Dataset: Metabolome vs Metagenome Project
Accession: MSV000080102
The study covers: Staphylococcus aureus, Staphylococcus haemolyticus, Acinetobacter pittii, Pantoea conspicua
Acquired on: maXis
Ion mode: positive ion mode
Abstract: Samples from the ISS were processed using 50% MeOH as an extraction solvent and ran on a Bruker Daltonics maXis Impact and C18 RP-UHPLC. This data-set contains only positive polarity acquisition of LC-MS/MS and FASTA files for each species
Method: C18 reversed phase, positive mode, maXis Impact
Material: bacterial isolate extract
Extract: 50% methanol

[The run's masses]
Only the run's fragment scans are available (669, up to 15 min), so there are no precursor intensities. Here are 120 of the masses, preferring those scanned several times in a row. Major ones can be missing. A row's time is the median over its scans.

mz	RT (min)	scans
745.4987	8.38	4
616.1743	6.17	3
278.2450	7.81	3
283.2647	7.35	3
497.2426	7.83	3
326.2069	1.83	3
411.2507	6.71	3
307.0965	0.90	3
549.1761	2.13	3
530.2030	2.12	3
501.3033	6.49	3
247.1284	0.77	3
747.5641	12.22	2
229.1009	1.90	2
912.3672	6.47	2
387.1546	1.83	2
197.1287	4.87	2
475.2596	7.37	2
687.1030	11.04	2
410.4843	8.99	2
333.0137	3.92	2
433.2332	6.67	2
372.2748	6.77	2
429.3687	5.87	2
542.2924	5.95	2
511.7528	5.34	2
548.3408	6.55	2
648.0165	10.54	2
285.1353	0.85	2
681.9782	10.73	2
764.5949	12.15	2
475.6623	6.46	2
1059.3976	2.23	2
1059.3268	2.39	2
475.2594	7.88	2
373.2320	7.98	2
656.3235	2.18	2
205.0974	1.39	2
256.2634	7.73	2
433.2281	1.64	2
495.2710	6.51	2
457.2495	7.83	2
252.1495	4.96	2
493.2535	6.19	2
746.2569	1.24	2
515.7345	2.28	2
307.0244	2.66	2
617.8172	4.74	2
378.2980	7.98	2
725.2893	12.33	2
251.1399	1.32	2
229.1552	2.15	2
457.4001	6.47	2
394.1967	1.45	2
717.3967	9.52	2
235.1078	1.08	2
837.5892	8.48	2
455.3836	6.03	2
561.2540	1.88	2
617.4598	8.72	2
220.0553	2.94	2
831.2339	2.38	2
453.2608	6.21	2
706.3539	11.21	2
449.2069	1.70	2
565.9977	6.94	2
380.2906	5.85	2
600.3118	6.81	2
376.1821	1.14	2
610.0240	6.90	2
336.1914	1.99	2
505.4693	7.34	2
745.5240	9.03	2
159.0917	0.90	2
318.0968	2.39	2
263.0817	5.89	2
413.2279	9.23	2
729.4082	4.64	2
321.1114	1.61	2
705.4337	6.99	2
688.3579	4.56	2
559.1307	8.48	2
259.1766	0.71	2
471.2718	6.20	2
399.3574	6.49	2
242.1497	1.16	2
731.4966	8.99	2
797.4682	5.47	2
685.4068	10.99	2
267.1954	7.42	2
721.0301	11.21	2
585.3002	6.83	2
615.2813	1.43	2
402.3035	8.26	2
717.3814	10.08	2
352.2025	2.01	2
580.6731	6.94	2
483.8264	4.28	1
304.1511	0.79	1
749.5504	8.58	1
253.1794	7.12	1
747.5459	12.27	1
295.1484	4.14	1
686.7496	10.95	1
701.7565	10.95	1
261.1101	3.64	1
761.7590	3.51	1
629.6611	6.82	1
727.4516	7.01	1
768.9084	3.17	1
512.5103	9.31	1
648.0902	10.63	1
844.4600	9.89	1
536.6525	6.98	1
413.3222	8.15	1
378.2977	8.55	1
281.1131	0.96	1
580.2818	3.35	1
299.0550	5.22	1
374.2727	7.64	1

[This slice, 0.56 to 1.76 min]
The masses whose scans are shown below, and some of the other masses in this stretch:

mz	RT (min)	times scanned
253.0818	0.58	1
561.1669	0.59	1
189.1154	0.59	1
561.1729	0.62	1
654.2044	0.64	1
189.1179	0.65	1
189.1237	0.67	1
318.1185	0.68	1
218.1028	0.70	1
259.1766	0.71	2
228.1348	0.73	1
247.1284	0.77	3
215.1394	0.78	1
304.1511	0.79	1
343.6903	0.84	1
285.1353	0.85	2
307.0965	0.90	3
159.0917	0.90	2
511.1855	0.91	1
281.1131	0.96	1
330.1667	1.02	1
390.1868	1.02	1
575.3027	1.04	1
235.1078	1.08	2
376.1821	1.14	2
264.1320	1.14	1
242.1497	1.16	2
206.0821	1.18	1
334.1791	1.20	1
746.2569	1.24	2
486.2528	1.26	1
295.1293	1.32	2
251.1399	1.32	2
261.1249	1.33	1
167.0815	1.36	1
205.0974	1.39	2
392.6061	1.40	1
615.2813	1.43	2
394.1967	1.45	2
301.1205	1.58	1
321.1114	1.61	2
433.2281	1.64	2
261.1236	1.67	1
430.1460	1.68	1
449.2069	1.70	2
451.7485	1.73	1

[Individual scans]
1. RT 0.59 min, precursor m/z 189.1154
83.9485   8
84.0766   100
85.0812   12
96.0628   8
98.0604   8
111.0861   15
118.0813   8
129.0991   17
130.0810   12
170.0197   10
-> Unknown.

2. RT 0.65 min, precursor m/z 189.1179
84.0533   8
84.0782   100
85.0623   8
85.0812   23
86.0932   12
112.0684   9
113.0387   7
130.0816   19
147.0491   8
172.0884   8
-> No annotation.

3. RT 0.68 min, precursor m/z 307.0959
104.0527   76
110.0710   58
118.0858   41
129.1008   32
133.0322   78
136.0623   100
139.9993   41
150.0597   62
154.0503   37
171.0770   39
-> Likely formula C11H18N2O6S ([M+H]+, ion C11H19N2O6S+). Likely class: Carboxylic acids and derivatives.
Peak formulas, by exact mass: 171.0770 = C7H11N2O3+ | 154.0503 = C7H8NO3+ | 136.0623 = C7H8N2O+• | 133.0322 = C5H9O2S+ | 118.0858 = C5H12NO2+ | 104.0527 = C4H10NS+
Possible structures for C11H18N2O6S [M+H]+ (probability): 0.13 CSCCC(NC(=O)C(CC(=O)O)NC(C)=O)C(=O)O | 0.11 CSCCC(NC(=O)CC(NC(C)=O)C(=O)O)C(=O)O (in silico) | 0.76 something else

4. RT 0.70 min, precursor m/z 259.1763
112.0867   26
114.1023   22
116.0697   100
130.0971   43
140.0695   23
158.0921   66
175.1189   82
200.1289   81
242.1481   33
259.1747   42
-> Likely formula C11H22N4O3 ([M+H]+, ion C11H23N4O3+). Likely class: Carboxylic acids and derivatives.
Peak formulas, by exact mass: 259.1747 = C11H23N4O3+ precursor | 200.1289 = C10H18NO3+ (CH5N3 lost) | 175.1189 = C6H15N4O2+ (C5H8O lost) | 158.0921 = C6H12N3O2+ | 140.0695 = C7H10NO2+ | 130.0971 = C5H12N3O+ | 116.0697 = C5H10NO2+ | 114.1023 = C5H12N3+ | 112.0867 = C5H10N3+
Possible structures for C11H22N4O3 [M+H]+ (probability): 0.12 Arg-C5:0, CCCCC(=O)NC(CCCNC(=N)N)C(=O)O (in silico) | 0.06 CC(C)CC(=O)NC(CCCNC(=N)N)C(=O)O (in silico) | 0.82 something else

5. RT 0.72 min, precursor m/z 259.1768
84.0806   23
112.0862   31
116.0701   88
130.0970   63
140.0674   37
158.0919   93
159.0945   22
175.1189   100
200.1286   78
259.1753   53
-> Likely formula C11H22N4O3 ([M+H]+, ion C11H23N4O3+).
Peak formulas, by exact mass: 259.1753 = C11H23N4O3+ precursor | 200.1286 = C10H18NO3+ (CH5N3 lost) | 175.1189 = C6H15N4O2+ (C5H8O lost) | 158.0919 = C6H12N3O2+ | 130.0970 = C5H12N3O+ | 116.0701 = C5H10NO2+ | 112.0862 = C5H10N3+ | 84.0806 = C5H10N+
Possible structures for C11H22N4O3 [M+H]+ (probability): 0.12 Arg-C5:0, CCCCC(=O)NC(CCCNC(=N)N)C(=O)O (in silico) | 0.06 CC(C)CC(=O)NC(CCCNC(=N)N)C(=O)O (in silico) | 0.82 something else

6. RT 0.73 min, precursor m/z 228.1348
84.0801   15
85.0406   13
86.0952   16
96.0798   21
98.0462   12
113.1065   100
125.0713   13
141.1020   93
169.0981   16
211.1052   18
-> Likely formula C10H17N3O3 ([M+H]+, ion C10H18N3O3+). Likely class: Carboxylic acids and derivatives.
Peak formulas, by exact mass: 141.1020 = C7H13N2O+ (C3H5NO2 lost) | 125.0713 = C6H9N2O+ | 113.1065 = C6H13N2+ | 96.0798 = C6H10N+ | 84.0801 = C5H10N+
Possible structures for C10H17N3O3 [M+H]+ (probability): 0.13 CC(C)CC1NC(=O)C(CC(N)=O)NC1=O | 0.13 Cordycedipeptide A, CCC(C)C1NC(=O)C(CC(N)=O)NC1=O | 0.74 something else

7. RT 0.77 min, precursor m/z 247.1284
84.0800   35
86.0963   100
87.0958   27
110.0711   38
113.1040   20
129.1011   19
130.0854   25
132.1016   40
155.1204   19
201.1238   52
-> Ion formula C10H19N2O5+; adduct and structure open. Likely class: Carboxylic acids and derivatives.
Peak formulas, by exact mass: 201.1238 = C9H17N2O3+ (CH2O2 lost) | 132.1016 = C6H14NO2+ | 130.0854 = C6H12NO2+ | 129.1011 = C6H13N2O+ | 86.0963 = C5H12N+ | 84.0800 = C5H10N+
Possible structures for C10H18N2O5 [M+H]+ (probability): 0.04 beta-Asp-Ile, CCC(C)C(NC(=O)CC(N)C(=O)O)C(=O)O | 0.04 beta-Aspartylleucine, CC(C)CC(NC(=O)CC(N)C(=O)O)C(=O)O | 0.03 aspartylleucine, CC(C)CC(NC(=O)C(N)CC(=O)O)C(=O)O | 0.89 something else

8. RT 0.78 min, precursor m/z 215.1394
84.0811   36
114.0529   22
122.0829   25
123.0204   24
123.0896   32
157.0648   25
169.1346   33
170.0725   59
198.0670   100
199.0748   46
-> Ion formula probably C10H19N2O3+. A better scan would help confirm this. Some main peaks are unassigned, so the spectrum may be mixed.

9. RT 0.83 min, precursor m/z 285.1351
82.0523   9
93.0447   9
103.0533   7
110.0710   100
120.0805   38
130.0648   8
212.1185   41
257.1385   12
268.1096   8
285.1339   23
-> Ion formula C15H17N4O2+; adduct and structure open. Likely class: Carboxylic acids and derivatives.
Peak formulas, by exact mass: 285.1339 = C15H17N4O2+ precursor | 257.1385 = C14H17N4O+ (CO lost) | 212.1185 = C13H14N3+ (C2H3NO2 lost) | 130.0648 = C9H8N+ | 120.0805 = C8H10N+ | 110.0710 = C5H8N3+ | 103.0533 = C8H7+ | 93.0447 = C5H5N2+
Possible structures (probability): 0.49 CYCLO(-HIS-PHE), O=C1NC(Cc2cnc[nH]2)C(=O)NC1Cc1ccccc1 as [M+H]+ | 0.14 Phe-his, NC(Cc1ccccc1)C(=O)NC(Cc1cnc[nH]1)C(=O)O as [M+H-H2O]+ | 0.37 something else

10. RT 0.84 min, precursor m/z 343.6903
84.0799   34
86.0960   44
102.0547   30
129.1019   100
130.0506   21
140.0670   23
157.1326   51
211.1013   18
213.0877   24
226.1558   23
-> Fragments with one fitting formula: 130.0506 C5H8NO3+, 102.0547 C4H8NO2+, 86.0960 C5H12N+, 84.0799 C5H10N+. Commonly read as 86.0960 (leucine or isoleucine immonium), 84.0799 (lysine or pipecolate immonium), though other structures fit.

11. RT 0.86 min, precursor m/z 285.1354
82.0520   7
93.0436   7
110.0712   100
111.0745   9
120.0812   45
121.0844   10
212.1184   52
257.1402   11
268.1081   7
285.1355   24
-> Ion formula C15H17N4O2+; adduct and structure open. Likely class: Carboxylic acids and derivatives.
Peak formulas, by exact mass: 285.1355 = C15H17N4O2+ precursor | 268.1081 = C15H14N3O2+ (NH3 lost) | 257.1402 = C14H17N4O+ (CO lost) | 212.1184 = C13H14N3+ (C2H3NO2 lost) | 120.0812 = C8H10N+ | 110.0712 = C5H8N3+
Possible structures (probability): 0.49 CYCLO(-HIS-PHE), O=C1NC(Cc2cnc[nH]2)C(=O)NC1Cc1ccccc1 as [M+H]+ | 0.14 Phe-his, NC(Cc1ccccc1)C(=O)NC(Cc1cnc[nH]1)C(=O)O as [M+H-H2O]+ | 0.37 something else

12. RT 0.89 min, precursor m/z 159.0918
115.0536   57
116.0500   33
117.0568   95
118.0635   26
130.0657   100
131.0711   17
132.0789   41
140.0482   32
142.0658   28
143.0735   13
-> Likely formula C10H10N2 ([M+H]+, ion C10H11N2+).
Peak formulas, by exact mass: 143.0735 = C10H9N+• | 142.0658 = C10H8N+ (NH3 lost) | 130.0657 = C9H8N+ (CH3N lost) | 117.0568 = C8H7N+• | 116.0500 = C8H6N+ (C2H5N lost) | 115.0536 = C9H7+ (CH4N2 lost)
Possible structures for C10H10N2 [M+H]+ (probability): 0.39 1,2,3,4-tetrahydropyrrolo[2,3-b]indole, c1ccc2c3c([nH]c2c1)NCC3 | 0.10 3-(aziridin-2-yl)-1H-indole, c1ccc2c(C3CN3)c[nH]c2c1 | 0.06 2-(1H-indol-3-yl)ethanimine, N=CCc1c[nH]c2ccccc12 | 0.45 something else

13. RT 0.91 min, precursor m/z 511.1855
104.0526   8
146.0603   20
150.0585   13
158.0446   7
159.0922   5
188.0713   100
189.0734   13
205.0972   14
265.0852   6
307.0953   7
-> Ion formula probably C22H31N4O8S+.
Peak formulas, by exact mass: 205.0972 = C11H13N2O2+ | 188.0713 = C11H10NO2+ | 159.0922 = C10H11N2+ | 158.0446 = C6H8NO4+ | 150.0585 = C5H12NO2S+ | 146.0603 = C9H8NO+ | 104.0526 = C4H10NS+

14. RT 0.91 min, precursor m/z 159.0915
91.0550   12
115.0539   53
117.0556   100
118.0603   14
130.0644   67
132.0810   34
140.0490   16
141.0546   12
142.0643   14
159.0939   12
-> Likely formula C10H10N2 ([M+H]+, ion C10H11N2+). Likely class: Indoles and derivatives.
Peak formulas, by exact mass: 142.0643 = C10H8N+ (NH3 lost) | 132.0810 = C9H10N+ (HCN lost) | 130.0644 = C9H8N+ (CH3N lost) | 115.0539 = C9H7+ (CH4N2 lost) | 91.0550 = C7H7+ (C3H4N2 lost)
Possible structures for C10H10N2 [M+H]+ (probability): 0.39 1,2,3,4-tetrahydropyrrolo[2,3-b]indole, c1ccc2c3c([nH]c2c1)NCC3 | 0.10 3-(aziridin-2-yl)-1H-indole, c1ccc2c(C3CN3)c[nH]c2c1 | 0.06 2-(1H-indol-3-yl)ethanimine, N=CCc1c[nH]c2ccccc12 | 0.45 something else

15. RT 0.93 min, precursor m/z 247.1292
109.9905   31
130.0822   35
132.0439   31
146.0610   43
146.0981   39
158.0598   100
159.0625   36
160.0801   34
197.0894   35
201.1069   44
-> Ion formula C10H19N2O5+; adduct and structure open. A better scan would help confirm this.

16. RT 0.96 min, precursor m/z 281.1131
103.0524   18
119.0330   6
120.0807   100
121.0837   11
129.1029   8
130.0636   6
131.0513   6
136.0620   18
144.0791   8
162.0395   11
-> Likely formula C13H16N2O5 ([M+H]+, ion C13H17N2O5+). Likely class: Carboxylic acids and derivatives.
Peak formulas, by exact mass: 162.0395 = C5H8NO5+ | 136.0620 = C7H8N2O+• | 129.1029 = C6H13N2O+ | 120.0807 = C8H10N+ | 119.0330 = C4H7O4+
Possible structures for C13H16N2O5 [M+H]+ (probability): 0.16 H-phe-asp-oh, NC(Cc1ccccc1)C(=O)NC(CC(=O)O)C(=O)O | 0.07 Asp-Phe, NC(CC(=O)O)C(=O)NC(Cc1ccccc1)C(=O)O | 0.05 beta-aspartyl-phenylalanine, NC(CC(=O)NC(Cc1ccccc1)C(=O)O)C(=O)O | 0.04 O=C(O)NCCC(=O)NC(Cc1ccccc1)C(=O)O (in silico) | 0.68 something else

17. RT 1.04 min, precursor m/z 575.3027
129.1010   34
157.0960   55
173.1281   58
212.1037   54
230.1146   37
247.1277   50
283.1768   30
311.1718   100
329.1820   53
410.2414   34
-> No confident match or formula.

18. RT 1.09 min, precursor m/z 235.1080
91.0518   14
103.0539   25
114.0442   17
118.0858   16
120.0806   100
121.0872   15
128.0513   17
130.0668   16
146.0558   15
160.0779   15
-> Likely formula C12H14N2O3 ([M+H]+, ion C12H15N2O3+).

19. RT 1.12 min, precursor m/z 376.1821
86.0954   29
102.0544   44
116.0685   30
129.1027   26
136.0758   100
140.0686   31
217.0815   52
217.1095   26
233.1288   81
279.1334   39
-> Fragments with one fitting formula: 136.0758 C8H10NO+, 129.1027 C6H13N2O+, 102.0544 C4H8NO2+, 86.0954 C5H12N+. Commonly read as 136.0758 (tyrosine immonium), 86.0954 (leucine or isoleucine immonium), though other structures fit.

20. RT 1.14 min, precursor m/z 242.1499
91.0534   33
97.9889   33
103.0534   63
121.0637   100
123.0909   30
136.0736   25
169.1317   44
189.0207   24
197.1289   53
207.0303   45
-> Losses from the precursor: CH3NO to 197.1289. Fragments with one fitting formula: 123.0909 C7H11N2+, 103.0534 C8H7+, 91.0534 C7H7+. Commonly read as 91.0534 (benzyl or tropylium), though other structures fit.

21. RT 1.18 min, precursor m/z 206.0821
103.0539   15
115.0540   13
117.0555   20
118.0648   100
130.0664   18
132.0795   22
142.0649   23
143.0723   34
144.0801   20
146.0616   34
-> Likely formula C11H11NO3 ([M+H]+, ion C11H12NO3+).
Peak formulas, by exact mass: 144.0801 = C10H10N+ (CH2O3 lost) | 143.0723 = C10H9N+• | 142.0649 = C10H8N+ (CH2O2 + H2O lost) | 118.0648 = C8H8N+ (C3H4O3 lost) | 115.0540 = C9H7+ (C2H5NO3 lost) | 103.0539 = C8H7+
Possible structures for C11H11NO3 [M+H]+ (probability): 0.35 Indolelactic acid, O=C(O)C(O)Cc1c[nH]c2ccccc12 | 0.65 something else

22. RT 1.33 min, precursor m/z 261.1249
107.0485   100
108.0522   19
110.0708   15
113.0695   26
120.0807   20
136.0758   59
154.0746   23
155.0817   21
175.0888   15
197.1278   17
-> [M+H]+ of C14H16N2O3; a weak lead is cyclo(tyrosyl-prolyl), O=C1NC(Cc2ccc(O)cc2)C(=O)N2CCCC12 or something close to it. Likely class: Carboxylic acids and derivatives.
Peak formulas, by exact mass: 155.0817 = C7H11N2O2+ | 136.0758 = C8H10NO+ | 120.0807 = C8H10N+ | 107.0485 = C7H7O+

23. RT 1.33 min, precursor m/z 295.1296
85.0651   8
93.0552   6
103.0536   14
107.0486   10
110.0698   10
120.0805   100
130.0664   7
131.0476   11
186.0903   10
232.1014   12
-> Likely formula C14H18N2O5 ([M+H]+, ion C14H19N2O5+).
Peak formulas, by exact mass: 186.0903 = C12H12NO+ | 120.0805 = C8H10N+ | 107.0486 = C7H7O+ | 103.0536 = C8H7+ | 93.0552 = C3H9O3+ | 85.0651 = C5H9O+
Possible structures for C14H18N2O5 [M+H]+ (probability): 0.35 Glutamylphenylalanine, NC(CCC(=O)NC(Cc1ccccc1)C(=O)O)C(=O)O | 0.65 something else

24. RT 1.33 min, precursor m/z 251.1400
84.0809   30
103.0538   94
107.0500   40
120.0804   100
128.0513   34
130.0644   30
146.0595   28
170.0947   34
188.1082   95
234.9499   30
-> Ion formula C13H19N2O3+; adduct and structure open. A better scan would help confirm this.

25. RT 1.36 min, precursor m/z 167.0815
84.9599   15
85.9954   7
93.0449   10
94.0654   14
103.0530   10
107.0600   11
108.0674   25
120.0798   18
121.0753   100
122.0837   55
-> Ion formula C8H11N2O2+; adduct and structure open.
Peak formulas, by exact mass: 122.0837 = C7H10N2+• | 121.0753 = C7H9N2+ (CH2O2 lost) | 108.0674 = C6H8N2+• | 107.0600 = C6H7N2+ (C2H4O2 lost) | 94.0654 = C6H8N+ (C2H3NO2 lost) | 93.0449 = C5H5N2+ (C3H6O2 lost)

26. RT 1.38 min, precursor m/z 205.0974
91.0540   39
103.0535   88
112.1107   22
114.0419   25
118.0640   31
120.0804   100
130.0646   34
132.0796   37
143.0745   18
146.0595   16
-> Ion formula C11H13N2O2+; adduct and structure open.
Peak formulas, by exact mass: 146.0595 = C9H8NO+ (C2H5NO lost) | 132.0796 = C9H10N+ (C2H3NO2 lost) | 130.0646 = C9H8N+ (C2H5NO2 lost) | 120.0804 = C8H10N+ (C3H3NO2 lost) | 118.0640 = C8H8N+ (C3H5NO2 lost) | 103.0535 = C8H7+ | 91.0540 = C7H7+

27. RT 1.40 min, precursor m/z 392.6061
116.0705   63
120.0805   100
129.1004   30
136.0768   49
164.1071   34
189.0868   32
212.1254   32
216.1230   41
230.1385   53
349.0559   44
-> Fragments with one fitting formula: 164.1071 C10H14NO+, 120.0805 C8H10N+, 116.0705 C5H10NO2+. Commonly read as 120.0805 (phenylalanine immonium), though other structures fit.

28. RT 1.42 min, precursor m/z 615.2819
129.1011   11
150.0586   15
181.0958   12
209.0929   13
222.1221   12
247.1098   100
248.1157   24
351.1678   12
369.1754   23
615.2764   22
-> Likely formula C26H42N6O9S ([M+H]+, ion C26H43N6O9S+). Likely class: Polypeptides.
Peak formulas, by exact mass: 615.2764 = C26H43N6O9S+ precursor | 369.1754 = C16H25N4O6+ | 247.1098 = C10H19N2O3S+ | 209.0929 = C10H13N2O3+ | 181.0958 = C7H11N5O+• | 150.0586 = C5H12NO2S+
Possible structures for C26H42N6O9S [M+H]+ (probability): 0.20 CSCCC(NC(=O)C1CCCN1C(=O)C(CCC(=O)O)NC(=O)C(CCCCN)NC(=O)C1CCC(=O)N1)C(=O)O (in silico) | 0.80 something else

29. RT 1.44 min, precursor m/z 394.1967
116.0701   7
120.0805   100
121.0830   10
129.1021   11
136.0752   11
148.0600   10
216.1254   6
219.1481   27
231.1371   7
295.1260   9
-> Likely formula C19H27N3O6 ([M+H]+, ion C19H28N3O6+).
Peak formulas, by exact mass: 231.1371 = C15H19O2+ | 219.1481 = C13H19N2O+ | 148.0600 = C5H10NO4+ | 136.0752 = C8H10NO+ | 129.1021 = C6H13N2O+ | 120.0805 = C8H10N+ | 116.0701 = C5H10NO2+
Possible structures for C19H27N3O6 [M+H]+ (probability): 0.21 Val-Phe-Glu, CC(C)C(N)C(=O)NC(Cc1ccccc1)C(=O)NC(CCC(=O)O)C(=O)O | 0.04 Phe-Val-Glu, CC(C)C(NC(=O)C(N)Cc1ccccc1)C(=O)NC(CCC(=O)O)C(=O)O | 0.75 something else

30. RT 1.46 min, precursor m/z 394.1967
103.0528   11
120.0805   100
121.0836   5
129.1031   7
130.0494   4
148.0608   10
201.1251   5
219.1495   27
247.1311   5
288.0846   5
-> Ion formula probably C19H28N3O6+.
Peak formulas, by exact mass: 219.1495 = C13H19N2O+ | 148.0608 = C5H10NO4+ | 130.0494 = C5H8NO3+ | 120.0805 = C8H10N+

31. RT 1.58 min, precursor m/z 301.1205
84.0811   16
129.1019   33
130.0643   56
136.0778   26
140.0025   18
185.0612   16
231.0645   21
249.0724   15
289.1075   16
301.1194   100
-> Fragments with one fitting formula: 130.0643 C9H8N+, 84.0811 C5H10N+. Commonly read as 130.0643 (indole methylene), 84.0811 (lysine or pipecolate immonium), though other structures fit.

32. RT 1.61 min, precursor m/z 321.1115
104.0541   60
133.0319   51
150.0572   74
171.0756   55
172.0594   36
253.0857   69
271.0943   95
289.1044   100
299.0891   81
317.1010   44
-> Likely formula C12H20N2O6S ([M+H]+, ion C12H21N2O6S+). A better scan would help confirm this.
Peak formulas, by exact mass: 271.0943 = C8H19N2O6S+ (C4H2 lost) | 253.0857 = C8H17N2O5S+ (C4H4O lost) | 172.0594 = C7H10NO4+ | 171.0756 = C7H11N2O3+ | 150.0572 = C5H12NO2S+ | 133.0319 = C5H9O2S+

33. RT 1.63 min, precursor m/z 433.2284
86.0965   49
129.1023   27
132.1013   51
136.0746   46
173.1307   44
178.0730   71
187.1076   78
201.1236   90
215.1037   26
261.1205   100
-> Fragments with one fitting formula: 129.1023 C6H13N2O+, 86.0965 C5H12N+. Commonly read as 86.0965 (leucine or isoleucine immonium), though other structures fit.

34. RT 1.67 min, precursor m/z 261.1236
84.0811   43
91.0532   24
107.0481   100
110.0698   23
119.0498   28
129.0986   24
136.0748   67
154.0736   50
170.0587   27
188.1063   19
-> [M+H]+ of C14H16N2O3; a weak lead is cyclo(tyrosyl-prolyl), O=C1NC(Cc2ccc(O)cc2)C(=O)N2CCCC12 or something close to it. Likely class: Carboxylic acids and derivatives.
Peak formulas, by exact mass: 188.1063 = C12H14NO+ (C2H3NO2 lost) | 154.0736 = C7H10N2O2+• | 136.0748 = C8H10NO+ | 119.0498 = C8H7O+ | 107.0481 = C7H7O+ | 91.0532 = C7H7+ | 84.0811 = C5H10N+

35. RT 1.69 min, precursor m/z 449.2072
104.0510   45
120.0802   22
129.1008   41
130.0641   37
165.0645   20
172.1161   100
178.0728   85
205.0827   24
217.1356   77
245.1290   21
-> Likely formula C18H32N4O7S ([M+H]+, ion C18H33N4O7S+). A better scan would help confirm this.
Peak formulas, by exact mass: 245.1290 = C14H17N2O2+ | 217.1356 = C10H21N2OS+ | 205.0827 = C7H13N2O5+ | 178.0728 = C9H10N2O2+• | 172.1161 = C9H18NS+ | 130.0641 = C9H8N+ | 120.0802 = C8H10N+
Possible structures for C18H32N4O7S [M+H]+ (probability): 0.47 CSCCC(NC(=O)C(NC(=O)C(N)C(C)O)C(C)O)C(=O)N1CCCC1C(=O)O | 0.53 something else

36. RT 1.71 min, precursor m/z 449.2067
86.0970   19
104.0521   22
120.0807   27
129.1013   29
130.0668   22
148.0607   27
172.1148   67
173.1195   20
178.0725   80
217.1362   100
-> Likely formula C18H32N4O7S ([M+H]+, ion C18H33N4O7S+). A better scan would help confirm this.
Peak formulas, by exact mass: 217.1362 = C10H21N2OS+ | 178.0725 = C9H10N2O2+• | 172.1148 = C9H18NS+ | 148.0607 = C5H10NO4+ | 129.1013 = C6H13N2O+ | 120.0807 = C8H10N+ | 104.0521 = C4H10NS+ | 86.0970 = C5H12N+
Possible structures for C18H32N4O7S [M+H]+ (probability): 0.42 CSCCC(NC(=O)C(NC(=O)C(N)C(C)O)C(C)O)C(=O)N1CCCC1C(=O)O | 0.58 something else

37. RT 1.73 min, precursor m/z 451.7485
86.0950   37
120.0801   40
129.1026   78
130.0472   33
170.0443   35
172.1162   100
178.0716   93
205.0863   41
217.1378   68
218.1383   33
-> Fragments with one fitting formula: 129.1026 C6H13N2O+, 120.0801 C8H10N+. Commonly read as 120.0801 (phenylalanine immonium), though other structures fit.

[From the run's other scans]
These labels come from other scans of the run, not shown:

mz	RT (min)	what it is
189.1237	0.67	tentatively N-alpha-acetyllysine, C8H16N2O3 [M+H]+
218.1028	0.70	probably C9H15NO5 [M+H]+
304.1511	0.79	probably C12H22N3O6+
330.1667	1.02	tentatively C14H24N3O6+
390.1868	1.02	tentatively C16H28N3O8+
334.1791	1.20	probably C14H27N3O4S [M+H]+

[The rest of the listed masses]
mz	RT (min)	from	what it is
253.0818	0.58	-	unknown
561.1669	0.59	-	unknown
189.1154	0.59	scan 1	unknown
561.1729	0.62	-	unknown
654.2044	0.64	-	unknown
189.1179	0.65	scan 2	unknown
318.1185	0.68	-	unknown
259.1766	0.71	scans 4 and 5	probably C11H22N4O3 [M+H]+
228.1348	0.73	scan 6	probably C10H17N3O3 [M+H]+
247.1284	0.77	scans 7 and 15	C10H19N2O5+
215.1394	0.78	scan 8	tentatively C10H19N2O3+ (the spectrum may be mixed)
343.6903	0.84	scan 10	unknown
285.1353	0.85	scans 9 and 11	C15H17N4O2+
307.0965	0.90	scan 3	probably C11H18N2O6S [M+H]+
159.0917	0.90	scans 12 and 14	probably C10H10N2 [M+H]+
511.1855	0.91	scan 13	tentatively C22H31N4O8S+
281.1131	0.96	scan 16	probably C13H16N2O5 [M+H]+
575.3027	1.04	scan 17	unknown
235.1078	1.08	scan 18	probably C12H14N2O3 [M+H]+
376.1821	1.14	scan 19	unknown
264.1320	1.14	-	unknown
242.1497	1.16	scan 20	unknown
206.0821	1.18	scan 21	probably C11H11NO3 [M+H]+
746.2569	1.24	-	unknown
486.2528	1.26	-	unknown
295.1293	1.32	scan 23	probably C14H18N2O5 [M+H]+
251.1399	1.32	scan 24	probably C13H19N2O3+
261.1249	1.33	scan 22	tentatively cyclo(tyrosyl-prolyl) or an isomer, C14H16N2O3 [M+H]+
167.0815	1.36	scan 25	C8H11N2O2+
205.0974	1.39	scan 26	C11H13N2O2+
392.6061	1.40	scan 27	unknown
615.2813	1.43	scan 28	probably C26H42N6O9S [M+H]+
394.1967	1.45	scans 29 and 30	probably C19H27N3O6 [M+H]+
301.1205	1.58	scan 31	unknown
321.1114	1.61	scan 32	probably C12H20N2O6S [M+H]+
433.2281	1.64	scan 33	unknown
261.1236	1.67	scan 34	tentatively cyclo(tyrosyl-prolyl) or an isomer, C14H16N2O3 [M+H]+
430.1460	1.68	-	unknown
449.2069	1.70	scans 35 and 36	probably C18H32N4O7S [M+H]+
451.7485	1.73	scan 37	unknown